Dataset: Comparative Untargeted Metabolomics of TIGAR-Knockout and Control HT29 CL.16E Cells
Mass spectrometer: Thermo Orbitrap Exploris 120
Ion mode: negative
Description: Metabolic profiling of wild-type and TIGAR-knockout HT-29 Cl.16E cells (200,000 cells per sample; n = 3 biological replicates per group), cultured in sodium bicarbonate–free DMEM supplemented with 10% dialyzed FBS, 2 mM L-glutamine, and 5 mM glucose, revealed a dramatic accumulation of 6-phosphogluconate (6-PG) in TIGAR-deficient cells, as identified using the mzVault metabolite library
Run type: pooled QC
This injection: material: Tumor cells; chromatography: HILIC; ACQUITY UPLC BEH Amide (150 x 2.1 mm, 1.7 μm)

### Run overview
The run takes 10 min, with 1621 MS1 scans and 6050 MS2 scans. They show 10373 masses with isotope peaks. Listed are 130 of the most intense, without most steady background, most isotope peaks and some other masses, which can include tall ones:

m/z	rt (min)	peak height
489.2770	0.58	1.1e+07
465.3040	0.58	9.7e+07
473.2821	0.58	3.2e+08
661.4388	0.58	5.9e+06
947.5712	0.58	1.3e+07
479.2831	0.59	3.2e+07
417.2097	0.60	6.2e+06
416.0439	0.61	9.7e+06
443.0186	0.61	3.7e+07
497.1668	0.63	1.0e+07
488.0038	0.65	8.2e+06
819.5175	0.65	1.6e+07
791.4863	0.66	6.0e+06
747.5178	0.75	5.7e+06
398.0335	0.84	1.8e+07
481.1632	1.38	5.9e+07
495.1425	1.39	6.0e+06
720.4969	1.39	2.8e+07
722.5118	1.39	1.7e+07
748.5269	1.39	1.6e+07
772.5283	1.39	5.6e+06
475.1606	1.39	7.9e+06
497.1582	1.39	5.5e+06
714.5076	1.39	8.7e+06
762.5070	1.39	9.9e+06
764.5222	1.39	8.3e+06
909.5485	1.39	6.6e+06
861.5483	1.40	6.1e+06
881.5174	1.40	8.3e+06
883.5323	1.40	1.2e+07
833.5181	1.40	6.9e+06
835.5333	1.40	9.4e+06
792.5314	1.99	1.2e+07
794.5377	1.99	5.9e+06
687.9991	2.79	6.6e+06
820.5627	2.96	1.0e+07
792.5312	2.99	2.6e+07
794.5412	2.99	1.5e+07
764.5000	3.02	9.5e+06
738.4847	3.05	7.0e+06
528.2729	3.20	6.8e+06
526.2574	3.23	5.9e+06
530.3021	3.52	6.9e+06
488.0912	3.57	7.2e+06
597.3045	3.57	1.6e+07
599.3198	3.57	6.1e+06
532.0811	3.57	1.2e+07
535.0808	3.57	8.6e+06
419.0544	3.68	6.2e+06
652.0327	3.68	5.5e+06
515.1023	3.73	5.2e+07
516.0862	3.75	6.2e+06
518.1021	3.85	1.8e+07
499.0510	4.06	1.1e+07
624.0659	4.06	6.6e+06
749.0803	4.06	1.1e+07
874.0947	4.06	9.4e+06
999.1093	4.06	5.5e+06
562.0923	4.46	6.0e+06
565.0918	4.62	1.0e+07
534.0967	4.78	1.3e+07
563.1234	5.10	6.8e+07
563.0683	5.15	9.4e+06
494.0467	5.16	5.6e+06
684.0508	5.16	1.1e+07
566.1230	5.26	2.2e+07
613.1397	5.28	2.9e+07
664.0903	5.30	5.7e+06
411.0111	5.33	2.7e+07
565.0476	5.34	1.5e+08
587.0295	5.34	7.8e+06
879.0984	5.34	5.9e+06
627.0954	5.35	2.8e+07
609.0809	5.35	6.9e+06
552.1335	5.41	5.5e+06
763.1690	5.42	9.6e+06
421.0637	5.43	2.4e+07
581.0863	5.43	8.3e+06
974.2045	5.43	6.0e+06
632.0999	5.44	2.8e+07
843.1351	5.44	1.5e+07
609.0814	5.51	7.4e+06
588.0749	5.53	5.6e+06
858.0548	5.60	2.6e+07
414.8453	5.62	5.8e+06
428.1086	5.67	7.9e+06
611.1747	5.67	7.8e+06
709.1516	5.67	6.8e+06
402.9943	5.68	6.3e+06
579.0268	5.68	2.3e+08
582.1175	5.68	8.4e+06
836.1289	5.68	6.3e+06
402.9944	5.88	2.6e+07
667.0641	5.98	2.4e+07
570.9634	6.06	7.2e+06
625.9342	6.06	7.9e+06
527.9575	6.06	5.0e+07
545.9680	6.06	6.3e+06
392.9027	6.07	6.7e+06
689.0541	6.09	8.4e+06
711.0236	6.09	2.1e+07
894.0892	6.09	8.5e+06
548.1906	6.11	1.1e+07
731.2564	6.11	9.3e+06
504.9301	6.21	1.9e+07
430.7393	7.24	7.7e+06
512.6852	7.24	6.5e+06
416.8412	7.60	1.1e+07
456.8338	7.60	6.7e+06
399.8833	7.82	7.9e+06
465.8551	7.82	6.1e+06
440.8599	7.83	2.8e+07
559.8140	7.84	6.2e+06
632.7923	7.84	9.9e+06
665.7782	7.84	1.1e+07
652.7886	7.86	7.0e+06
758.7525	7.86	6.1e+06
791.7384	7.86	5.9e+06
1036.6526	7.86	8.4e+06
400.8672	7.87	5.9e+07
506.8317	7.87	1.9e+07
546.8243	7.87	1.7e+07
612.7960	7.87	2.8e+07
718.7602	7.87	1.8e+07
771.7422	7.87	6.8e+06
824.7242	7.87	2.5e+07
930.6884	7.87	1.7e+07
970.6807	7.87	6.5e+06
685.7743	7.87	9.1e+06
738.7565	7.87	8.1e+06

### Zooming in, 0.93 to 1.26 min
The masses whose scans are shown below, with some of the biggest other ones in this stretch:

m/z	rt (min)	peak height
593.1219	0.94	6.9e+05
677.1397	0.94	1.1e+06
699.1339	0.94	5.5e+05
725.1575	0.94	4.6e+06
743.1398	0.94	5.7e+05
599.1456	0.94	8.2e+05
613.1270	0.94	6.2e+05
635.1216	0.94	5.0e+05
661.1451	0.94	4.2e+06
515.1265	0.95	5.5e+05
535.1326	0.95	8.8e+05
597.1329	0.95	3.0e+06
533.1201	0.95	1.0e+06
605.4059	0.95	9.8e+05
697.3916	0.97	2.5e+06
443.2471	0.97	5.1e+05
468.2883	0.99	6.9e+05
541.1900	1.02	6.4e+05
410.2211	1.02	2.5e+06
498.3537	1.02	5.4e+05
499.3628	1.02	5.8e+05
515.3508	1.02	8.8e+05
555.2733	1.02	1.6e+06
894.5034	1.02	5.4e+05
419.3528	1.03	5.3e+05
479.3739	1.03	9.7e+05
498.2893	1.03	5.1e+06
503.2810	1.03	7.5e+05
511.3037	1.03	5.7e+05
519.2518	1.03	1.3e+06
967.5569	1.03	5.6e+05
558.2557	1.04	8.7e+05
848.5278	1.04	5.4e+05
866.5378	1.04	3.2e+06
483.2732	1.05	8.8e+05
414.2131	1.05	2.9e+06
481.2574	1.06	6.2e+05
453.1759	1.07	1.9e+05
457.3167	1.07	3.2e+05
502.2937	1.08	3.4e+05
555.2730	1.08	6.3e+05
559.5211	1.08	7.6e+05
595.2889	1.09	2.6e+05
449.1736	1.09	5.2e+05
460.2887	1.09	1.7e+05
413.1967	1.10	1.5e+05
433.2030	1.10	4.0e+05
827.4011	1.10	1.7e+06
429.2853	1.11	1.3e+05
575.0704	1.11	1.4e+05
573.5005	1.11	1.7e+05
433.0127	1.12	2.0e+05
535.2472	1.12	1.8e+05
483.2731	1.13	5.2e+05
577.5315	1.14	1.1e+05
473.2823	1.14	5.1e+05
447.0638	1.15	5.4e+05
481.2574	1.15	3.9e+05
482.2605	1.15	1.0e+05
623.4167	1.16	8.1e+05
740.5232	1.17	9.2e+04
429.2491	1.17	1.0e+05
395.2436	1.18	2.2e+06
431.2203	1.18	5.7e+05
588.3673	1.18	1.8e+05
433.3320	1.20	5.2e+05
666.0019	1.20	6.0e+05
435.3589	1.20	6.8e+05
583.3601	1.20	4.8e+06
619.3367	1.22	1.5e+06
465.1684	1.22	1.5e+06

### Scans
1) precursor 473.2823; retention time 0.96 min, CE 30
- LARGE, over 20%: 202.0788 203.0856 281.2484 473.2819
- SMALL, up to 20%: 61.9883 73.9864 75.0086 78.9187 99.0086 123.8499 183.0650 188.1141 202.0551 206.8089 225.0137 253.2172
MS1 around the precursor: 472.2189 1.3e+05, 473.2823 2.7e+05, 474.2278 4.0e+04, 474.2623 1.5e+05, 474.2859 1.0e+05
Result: No confident formula. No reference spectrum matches.

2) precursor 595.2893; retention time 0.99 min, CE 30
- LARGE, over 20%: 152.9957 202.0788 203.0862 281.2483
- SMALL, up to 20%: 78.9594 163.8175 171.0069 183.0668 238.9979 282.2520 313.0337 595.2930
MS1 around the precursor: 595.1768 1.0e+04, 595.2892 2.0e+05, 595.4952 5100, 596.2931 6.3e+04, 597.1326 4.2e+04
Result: Ion formula probably C27H48O12P-. This spectrum alone may not be enough to confirm it. Estimated probability 0.62.
Peak formulas, by exact mass: 78.9594 O3P-; 152.9957 C3H6O5P-; 171.0069 C3H8O6P-; 183.0668 C9H11O4-; 281.2483 C18H33O2-; 313.0337 C9H14O10P-; 595.2930 C27H48O12P- precursor

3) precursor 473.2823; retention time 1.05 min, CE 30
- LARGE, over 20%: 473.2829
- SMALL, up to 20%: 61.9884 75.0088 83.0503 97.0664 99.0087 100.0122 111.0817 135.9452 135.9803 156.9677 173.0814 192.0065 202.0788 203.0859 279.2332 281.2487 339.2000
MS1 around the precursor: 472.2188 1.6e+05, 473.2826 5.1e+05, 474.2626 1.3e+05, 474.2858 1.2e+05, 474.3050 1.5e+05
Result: No confident formula. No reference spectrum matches.

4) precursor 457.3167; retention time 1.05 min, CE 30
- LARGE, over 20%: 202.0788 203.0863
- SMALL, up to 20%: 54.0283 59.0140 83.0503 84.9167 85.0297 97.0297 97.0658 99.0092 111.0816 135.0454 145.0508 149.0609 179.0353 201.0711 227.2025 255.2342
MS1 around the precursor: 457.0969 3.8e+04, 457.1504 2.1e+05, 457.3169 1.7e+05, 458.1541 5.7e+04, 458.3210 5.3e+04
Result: No confident formula. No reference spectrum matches. The spectrum may be mixed.

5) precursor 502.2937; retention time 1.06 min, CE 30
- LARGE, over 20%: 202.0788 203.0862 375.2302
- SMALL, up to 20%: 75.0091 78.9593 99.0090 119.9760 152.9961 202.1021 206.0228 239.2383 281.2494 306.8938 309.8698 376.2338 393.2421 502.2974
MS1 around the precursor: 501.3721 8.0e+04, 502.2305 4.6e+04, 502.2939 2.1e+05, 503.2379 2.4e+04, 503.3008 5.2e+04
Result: Level 4: C25H46NO7P | [M-H]-.
Peak formulas, by exact mass: 75.0091 C2H3O3-; 78.9593 O3P-; 99.0090 C4H3O3-; 152.9961 C3H6O5P-; 206.0228 C6H9NO5P-; 239.2383 C16H31O-; 281.2494 C18H33O2-; 375.2302 C19H36O5P-; 393.2421 C19H38O6P-; 502.2974 C25H45NO7P- precursor

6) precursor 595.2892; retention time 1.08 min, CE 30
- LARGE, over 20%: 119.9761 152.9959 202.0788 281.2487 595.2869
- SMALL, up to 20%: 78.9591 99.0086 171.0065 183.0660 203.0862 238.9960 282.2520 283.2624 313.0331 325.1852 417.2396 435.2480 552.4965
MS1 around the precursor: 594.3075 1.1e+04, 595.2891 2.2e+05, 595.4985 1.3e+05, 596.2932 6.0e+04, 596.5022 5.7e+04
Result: Ion formula probably C27H48O12P-. This spectrum alone may not be enough to confirm it. Estimated probability 0.65.
Peak formulas, by exact mass: 78.9591 O3P-; 99.0086 C4H3O3-; 152.9959 C3H6O5P-; 171.0065 C3H8O6P-; 183.0660 C9H11O4-; 238.9960 C6H8O8P-; 281.2487 C18H33O2-; 313.0331 C9H14O10P-; 595.2869 C27H48O12P- precursor

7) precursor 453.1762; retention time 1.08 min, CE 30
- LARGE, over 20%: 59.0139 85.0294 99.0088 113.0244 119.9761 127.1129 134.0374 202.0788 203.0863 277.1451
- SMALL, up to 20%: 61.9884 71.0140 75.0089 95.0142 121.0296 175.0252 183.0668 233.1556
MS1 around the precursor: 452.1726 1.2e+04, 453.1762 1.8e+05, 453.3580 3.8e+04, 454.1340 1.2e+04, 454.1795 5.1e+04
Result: Ion formula probably C22H29O10-. Estimated probability 0.54.
Peak formulas, by exact mass: 59.0139 C2H3O2-; 71.0140 C3H3O2-; 75.0089 C2H3O3-; 85.0294 C4H5O2-; 95.0142 C5H3O2-; 99.0088 C4H3O3-; 113.0244 C5H5O3-; 121.0296 C7H5O2-; 127.1129 C8H15O-; 134.0374 C8H6O2-•; 175.0252 C6H7O6-; 183.0668 C9H11O4-; 233.1556 C15H21O2-; 277.1451 C16H21O4-

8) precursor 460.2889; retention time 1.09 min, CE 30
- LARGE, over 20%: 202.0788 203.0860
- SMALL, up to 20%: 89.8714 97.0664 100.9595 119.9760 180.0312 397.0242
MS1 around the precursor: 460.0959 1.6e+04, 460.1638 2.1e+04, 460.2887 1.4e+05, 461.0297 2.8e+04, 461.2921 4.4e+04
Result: Formula candidates: C27H42NO3S- 0.73. Top candidate: [M-H]- of C27H43NO3S. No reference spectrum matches.

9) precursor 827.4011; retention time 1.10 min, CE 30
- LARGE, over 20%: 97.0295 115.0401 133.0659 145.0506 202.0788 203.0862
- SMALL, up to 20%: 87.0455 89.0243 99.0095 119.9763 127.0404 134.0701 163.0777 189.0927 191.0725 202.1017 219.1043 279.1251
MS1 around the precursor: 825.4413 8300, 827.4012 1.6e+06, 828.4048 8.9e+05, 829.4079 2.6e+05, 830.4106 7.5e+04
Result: No confident formula. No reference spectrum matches.

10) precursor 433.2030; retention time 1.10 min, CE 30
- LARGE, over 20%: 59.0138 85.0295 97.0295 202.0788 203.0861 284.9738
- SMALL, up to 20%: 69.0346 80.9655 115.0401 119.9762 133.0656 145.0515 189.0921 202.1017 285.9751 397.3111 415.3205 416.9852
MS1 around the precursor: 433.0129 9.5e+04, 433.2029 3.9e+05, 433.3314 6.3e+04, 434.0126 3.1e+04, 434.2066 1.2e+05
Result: C24H30FO6-; most likely C24H31FO6 as [M-H]-. No structure assigned. Estimated probability 0.73.
Possible structures for C24H31FO6 [M-H]- (probability): 0.13 flunisolide, CC1(C)OC2CC3C4CC(F)C5=CC(=O)C=CC5(C)C4C(O)CC3(C)C2(C(=O)CO)O1; 0.04 9alpha-Fluoro-6alpha-methylprednisolone 21-acetate, CC(=O)OCC(=O)C1(O)CCC2C3CC(C)C4=CC(=O)C=CC4(C)C3(F)C(O)CC21C; 0.83 something else
Peak formulas, by exact mass: 59.0138 C2H3O2-; 69.0346 C4H5O-; 85.0295 C4H5O2-; 97.0295 C5H5O2-; 115.0401 C5H7O3-; 133.0656 C9H9O-; 145.0515 C6H9O4-; 189.0921 C12H13O2-

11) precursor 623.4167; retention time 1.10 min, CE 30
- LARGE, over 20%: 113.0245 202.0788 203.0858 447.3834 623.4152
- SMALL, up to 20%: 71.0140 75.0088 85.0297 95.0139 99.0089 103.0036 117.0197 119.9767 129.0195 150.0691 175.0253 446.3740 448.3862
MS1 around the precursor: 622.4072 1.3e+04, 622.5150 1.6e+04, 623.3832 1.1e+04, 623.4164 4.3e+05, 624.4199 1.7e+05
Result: C35H59O9-; most likely C35H60O9 as [M-H]-. No structure assigned. Estimated probability 0.91.
Peak formulas, by exact mass: 71.0140 C3H3O2-; 75.0088 C2H3O3-; 85.0297 C4H5O2-; 95.0139 C5H3O2-; 99.0089 C4H3O3-; 103.0036 C3H3O4-; 113.0245 C5H5O3-; 117.0197 C4H5O4-; 129.0195 C5H5O4-; 175.0253 C6H7O6-; 447.3834 C29H51O3-; 623.4152 C35H59O9- precursor

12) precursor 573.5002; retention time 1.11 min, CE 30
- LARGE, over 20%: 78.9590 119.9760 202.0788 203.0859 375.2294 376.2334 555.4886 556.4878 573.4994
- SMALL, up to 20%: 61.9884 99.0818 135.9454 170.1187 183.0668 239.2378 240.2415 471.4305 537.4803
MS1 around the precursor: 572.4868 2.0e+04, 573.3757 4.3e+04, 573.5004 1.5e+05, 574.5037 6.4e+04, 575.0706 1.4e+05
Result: Precursor loses H2O to 555.4886, 2 H2O to 537.4803. No confident formula. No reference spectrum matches.

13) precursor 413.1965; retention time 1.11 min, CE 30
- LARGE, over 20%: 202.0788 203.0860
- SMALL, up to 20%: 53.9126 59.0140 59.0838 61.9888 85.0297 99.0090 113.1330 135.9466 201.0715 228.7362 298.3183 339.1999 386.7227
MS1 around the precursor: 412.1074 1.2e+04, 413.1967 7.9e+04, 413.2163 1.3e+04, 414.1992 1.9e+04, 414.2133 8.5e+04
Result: Level 4: C24H30O6 | [M-H]-.
Peak formulas, by exact mass: 59.0140 C2H3O2-; 85.0297 C4H5O2-; 99.0090 C4H3O3-

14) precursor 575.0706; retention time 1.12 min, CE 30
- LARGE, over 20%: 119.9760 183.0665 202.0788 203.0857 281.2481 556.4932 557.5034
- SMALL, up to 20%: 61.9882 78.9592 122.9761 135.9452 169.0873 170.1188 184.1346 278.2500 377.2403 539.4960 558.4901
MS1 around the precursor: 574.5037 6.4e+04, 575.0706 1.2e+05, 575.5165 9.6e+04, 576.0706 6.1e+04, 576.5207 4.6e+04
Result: No confident formula. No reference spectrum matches. The spectrum may be mixed.

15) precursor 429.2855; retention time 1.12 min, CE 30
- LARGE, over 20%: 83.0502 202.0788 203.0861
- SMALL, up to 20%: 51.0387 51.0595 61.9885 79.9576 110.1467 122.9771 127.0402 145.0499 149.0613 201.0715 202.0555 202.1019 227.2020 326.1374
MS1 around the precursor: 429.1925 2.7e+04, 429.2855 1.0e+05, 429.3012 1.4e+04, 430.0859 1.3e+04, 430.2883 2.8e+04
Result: Ion formula probably C23H41O7-. The spectrum may be mixed.

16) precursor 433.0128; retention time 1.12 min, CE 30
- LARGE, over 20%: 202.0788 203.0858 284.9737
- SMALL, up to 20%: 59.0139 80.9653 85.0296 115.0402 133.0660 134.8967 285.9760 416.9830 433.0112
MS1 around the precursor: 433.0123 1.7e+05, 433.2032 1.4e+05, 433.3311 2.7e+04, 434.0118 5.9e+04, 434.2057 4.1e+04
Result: No confident formula. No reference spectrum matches. The spectrum may be mixed.

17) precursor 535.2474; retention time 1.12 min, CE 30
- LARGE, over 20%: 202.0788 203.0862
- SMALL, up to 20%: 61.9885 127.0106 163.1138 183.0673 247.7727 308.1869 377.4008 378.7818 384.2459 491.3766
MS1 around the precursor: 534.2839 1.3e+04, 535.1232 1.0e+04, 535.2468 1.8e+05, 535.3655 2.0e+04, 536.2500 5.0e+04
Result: Formula candidates: C30H36ClN4O3- 0.09. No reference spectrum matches.

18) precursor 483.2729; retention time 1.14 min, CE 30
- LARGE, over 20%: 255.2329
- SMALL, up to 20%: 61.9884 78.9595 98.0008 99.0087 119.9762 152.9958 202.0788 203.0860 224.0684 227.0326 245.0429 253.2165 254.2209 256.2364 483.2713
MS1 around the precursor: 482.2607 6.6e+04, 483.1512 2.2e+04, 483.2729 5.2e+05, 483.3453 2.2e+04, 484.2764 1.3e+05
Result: lysophosphatidylglycerol; LPG 16:0; C22H45O9P; [M-H]-. The spectrum gives chain length, not branching or attachment site.
Peak formulas, by exact mass: 152.9958 C3H6O5P-; 227.0326 C6H12O7P-; 255.2329 C16H31O2-; 483.2713 C22H44O9P- precursor

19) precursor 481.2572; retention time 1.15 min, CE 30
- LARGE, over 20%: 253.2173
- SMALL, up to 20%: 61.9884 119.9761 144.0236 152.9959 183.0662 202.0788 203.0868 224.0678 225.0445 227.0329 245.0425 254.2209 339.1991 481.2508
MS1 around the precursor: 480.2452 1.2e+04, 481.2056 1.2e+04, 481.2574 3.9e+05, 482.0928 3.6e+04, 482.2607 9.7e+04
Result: Lipid: LPG 16:1 (C22H43O9P, [M-H]-).
Peak formulas, by exact mass: 152.9959 C3H6O5P-; 227.0329 C6H12O7P-; 253.2173 C16H29O2-

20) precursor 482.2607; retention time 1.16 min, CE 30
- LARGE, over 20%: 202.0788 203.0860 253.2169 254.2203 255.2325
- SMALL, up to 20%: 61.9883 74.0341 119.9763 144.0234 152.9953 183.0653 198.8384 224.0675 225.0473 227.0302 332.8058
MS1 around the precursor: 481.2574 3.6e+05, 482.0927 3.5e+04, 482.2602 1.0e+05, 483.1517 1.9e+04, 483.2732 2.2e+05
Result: Likely the lipid LPG 16:1 (C22H43O9P, [M-H]-). What was isolated is the M+1 isotope of that ion. Estimated probability 0.76.

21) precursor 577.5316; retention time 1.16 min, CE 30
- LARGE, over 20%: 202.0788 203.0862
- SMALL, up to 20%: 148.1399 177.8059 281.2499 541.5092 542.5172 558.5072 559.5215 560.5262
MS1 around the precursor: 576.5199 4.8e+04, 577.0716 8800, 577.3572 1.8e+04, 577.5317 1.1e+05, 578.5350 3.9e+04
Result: Precursor loses H2O to 559.5215, 2 H2O to 541.5092. No confident formula. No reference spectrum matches.

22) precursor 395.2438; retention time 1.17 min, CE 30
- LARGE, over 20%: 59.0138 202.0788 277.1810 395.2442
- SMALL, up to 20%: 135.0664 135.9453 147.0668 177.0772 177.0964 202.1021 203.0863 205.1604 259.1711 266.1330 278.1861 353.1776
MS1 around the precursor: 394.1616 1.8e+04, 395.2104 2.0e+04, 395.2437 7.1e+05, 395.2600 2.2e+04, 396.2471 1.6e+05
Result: The ion is C22H35O6-. Estimated probability 1.00.
Peak formulas, by exact mass: 59.0138 C2H3O2-; 135.0664 C5H11O4-; 147.0668 C6H11O4-; 177.0772 C7H13O5-; 277.1810 C17H25O3-; 395.2442 C22H35O6- precursor

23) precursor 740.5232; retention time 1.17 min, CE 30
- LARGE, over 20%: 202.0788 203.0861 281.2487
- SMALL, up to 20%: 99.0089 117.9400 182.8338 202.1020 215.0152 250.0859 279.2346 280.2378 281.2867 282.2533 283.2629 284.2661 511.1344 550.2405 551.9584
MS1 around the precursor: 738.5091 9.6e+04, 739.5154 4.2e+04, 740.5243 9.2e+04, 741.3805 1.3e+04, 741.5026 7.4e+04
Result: [M-H]- of PE 36:3, C41H76NO8P. Estimated probability 0.96.
Peak formulas, by exact mass: 281.2487 C18H33O2-

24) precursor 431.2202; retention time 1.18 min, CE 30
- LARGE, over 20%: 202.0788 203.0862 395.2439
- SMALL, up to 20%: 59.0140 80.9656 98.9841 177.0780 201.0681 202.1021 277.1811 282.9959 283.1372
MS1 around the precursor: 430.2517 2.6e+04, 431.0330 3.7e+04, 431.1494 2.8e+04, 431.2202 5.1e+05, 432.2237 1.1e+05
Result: The ion is C22H36ClO6-. This ion alone may not settle the call.

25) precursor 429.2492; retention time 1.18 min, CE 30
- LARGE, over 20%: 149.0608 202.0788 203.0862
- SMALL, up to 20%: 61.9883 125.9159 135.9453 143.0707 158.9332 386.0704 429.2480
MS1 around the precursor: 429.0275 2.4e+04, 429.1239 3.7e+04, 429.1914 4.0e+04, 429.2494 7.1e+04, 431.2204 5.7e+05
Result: Formula candidates: C22H37O8- 0.86; C23H33N4O4- 0.10. Top candidate: [M-H]- of C22H38O8. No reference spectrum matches. The spectrum may be mixed.

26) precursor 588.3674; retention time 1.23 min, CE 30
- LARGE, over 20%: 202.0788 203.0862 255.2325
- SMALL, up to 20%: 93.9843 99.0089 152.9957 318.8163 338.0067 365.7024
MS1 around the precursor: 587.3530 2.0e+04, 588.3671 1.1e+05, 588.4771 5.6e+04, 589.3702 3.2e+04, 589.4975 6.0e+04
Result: C30H55NO8P- fits the precursor's mass; [M-H]- of C30H56NO8P. Structure not assigned.
Peak formulas, by exact mass: 99.0089 C4H3O3-; 255.2325 C16H31O2-

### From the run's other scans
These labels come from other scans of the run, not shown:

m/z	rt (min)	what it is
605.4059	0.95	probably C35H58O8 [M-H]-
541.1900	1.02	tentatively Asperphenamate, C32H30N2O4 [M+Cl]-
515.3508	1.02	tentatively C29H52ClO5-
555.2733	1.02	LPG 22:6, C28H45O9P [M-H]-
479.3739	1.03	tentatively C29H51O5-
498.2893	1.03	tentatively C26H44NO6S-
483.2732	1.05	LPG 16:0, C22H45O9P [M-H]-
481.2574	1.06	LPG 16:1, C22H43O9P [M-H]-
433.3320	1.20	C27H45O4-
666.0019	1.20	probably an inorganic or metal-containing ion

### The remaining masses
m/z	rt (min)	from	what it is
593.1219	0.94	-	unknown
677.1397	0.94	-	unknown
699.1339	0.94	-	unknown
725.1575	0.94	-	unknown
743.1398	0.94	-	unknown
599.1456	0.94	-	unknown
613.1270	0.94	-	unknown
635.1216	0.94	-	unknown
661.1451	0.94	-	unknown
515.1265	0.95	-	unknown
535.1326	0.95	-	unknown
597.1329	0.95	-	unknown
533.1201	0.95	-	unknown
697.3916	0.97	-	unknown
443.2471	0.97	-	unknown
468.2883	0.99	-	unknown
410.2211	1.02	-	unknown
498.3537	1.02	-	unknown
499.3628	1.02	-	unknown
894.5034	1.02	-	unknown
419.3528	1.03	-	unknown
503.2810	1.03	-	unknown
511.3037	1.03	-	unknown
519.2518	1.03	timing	probably [M+Cl]- of the molecule that gives 483.2732 (LPG 16:0)
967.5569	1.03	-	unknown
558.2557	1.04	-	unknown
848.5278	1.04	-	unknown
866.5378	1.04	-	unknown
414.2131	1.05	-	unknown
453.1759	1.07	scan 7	tentatively C22H29O10-
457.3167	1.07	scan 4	unknown
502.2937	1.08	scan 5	probably C25H46NO7P [M-H]-
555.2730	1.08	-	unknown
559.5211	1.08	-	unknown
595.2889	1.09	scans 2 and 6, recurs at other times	tentatively C27H48O12P- (perhaps background, or a peak's tail)
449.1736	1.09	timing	probably [M+Cl]- of the molecule that gives 413.1967 (C24H30O6)
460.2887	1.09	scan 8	unknown
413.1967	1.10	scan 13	probably C24H30O6 [M-H]-
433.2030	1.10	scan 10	probably C24H31FO6 [M-H]-
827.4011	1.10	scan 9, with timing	probably [2M-H]- of the molecule that gives 413.1967 (C24H30O6)
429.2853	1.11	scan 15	tentatively C23H41O7- (the spectrum may be mixed)
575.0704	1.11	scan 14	unknown
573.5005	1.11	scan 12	unknown
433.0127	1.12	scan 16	unknown
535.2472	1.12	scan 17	unknown
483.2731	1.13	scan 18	LPG 16:0, C22H45O9P [M-H]-
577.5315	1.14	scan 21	unknown
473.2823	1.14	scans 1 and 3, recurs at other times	unknown (perhaps background, or a peak's tail)
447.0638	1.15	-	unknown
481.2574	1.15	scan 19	LPG 16:1, C22H43O9P [M-H]-
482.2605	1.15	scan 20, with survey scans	probably an isotope peak of 481.2574
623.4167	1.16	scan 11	probably C35H60O9 [M-H]-
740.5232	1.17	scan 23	PE 36:3, C41H76NO8P [M-H]-
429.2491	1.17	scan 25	unknown
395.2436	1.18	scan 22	C22H35O6-
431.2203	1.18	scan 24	probably C22H36ClO6-
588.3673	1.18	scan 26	probably C30H56NO8P [M-H]-
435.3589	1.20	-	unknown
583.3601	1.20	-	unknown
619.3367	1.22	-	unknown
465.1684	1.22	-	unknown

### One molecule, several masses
- At 1.05 min, 2 masses probably come from one molecule, LPG 16:0 (C22H45O9P): 483.2732 [M-H]- and 519.2518 [M+Cl]-.
- At 1.10 min, 3 masses probably come from one molecule, C24H30O6: 413.1967 [M-H]-, 449.1736 [M+Cl]- and 827.4011 [2M-H]-.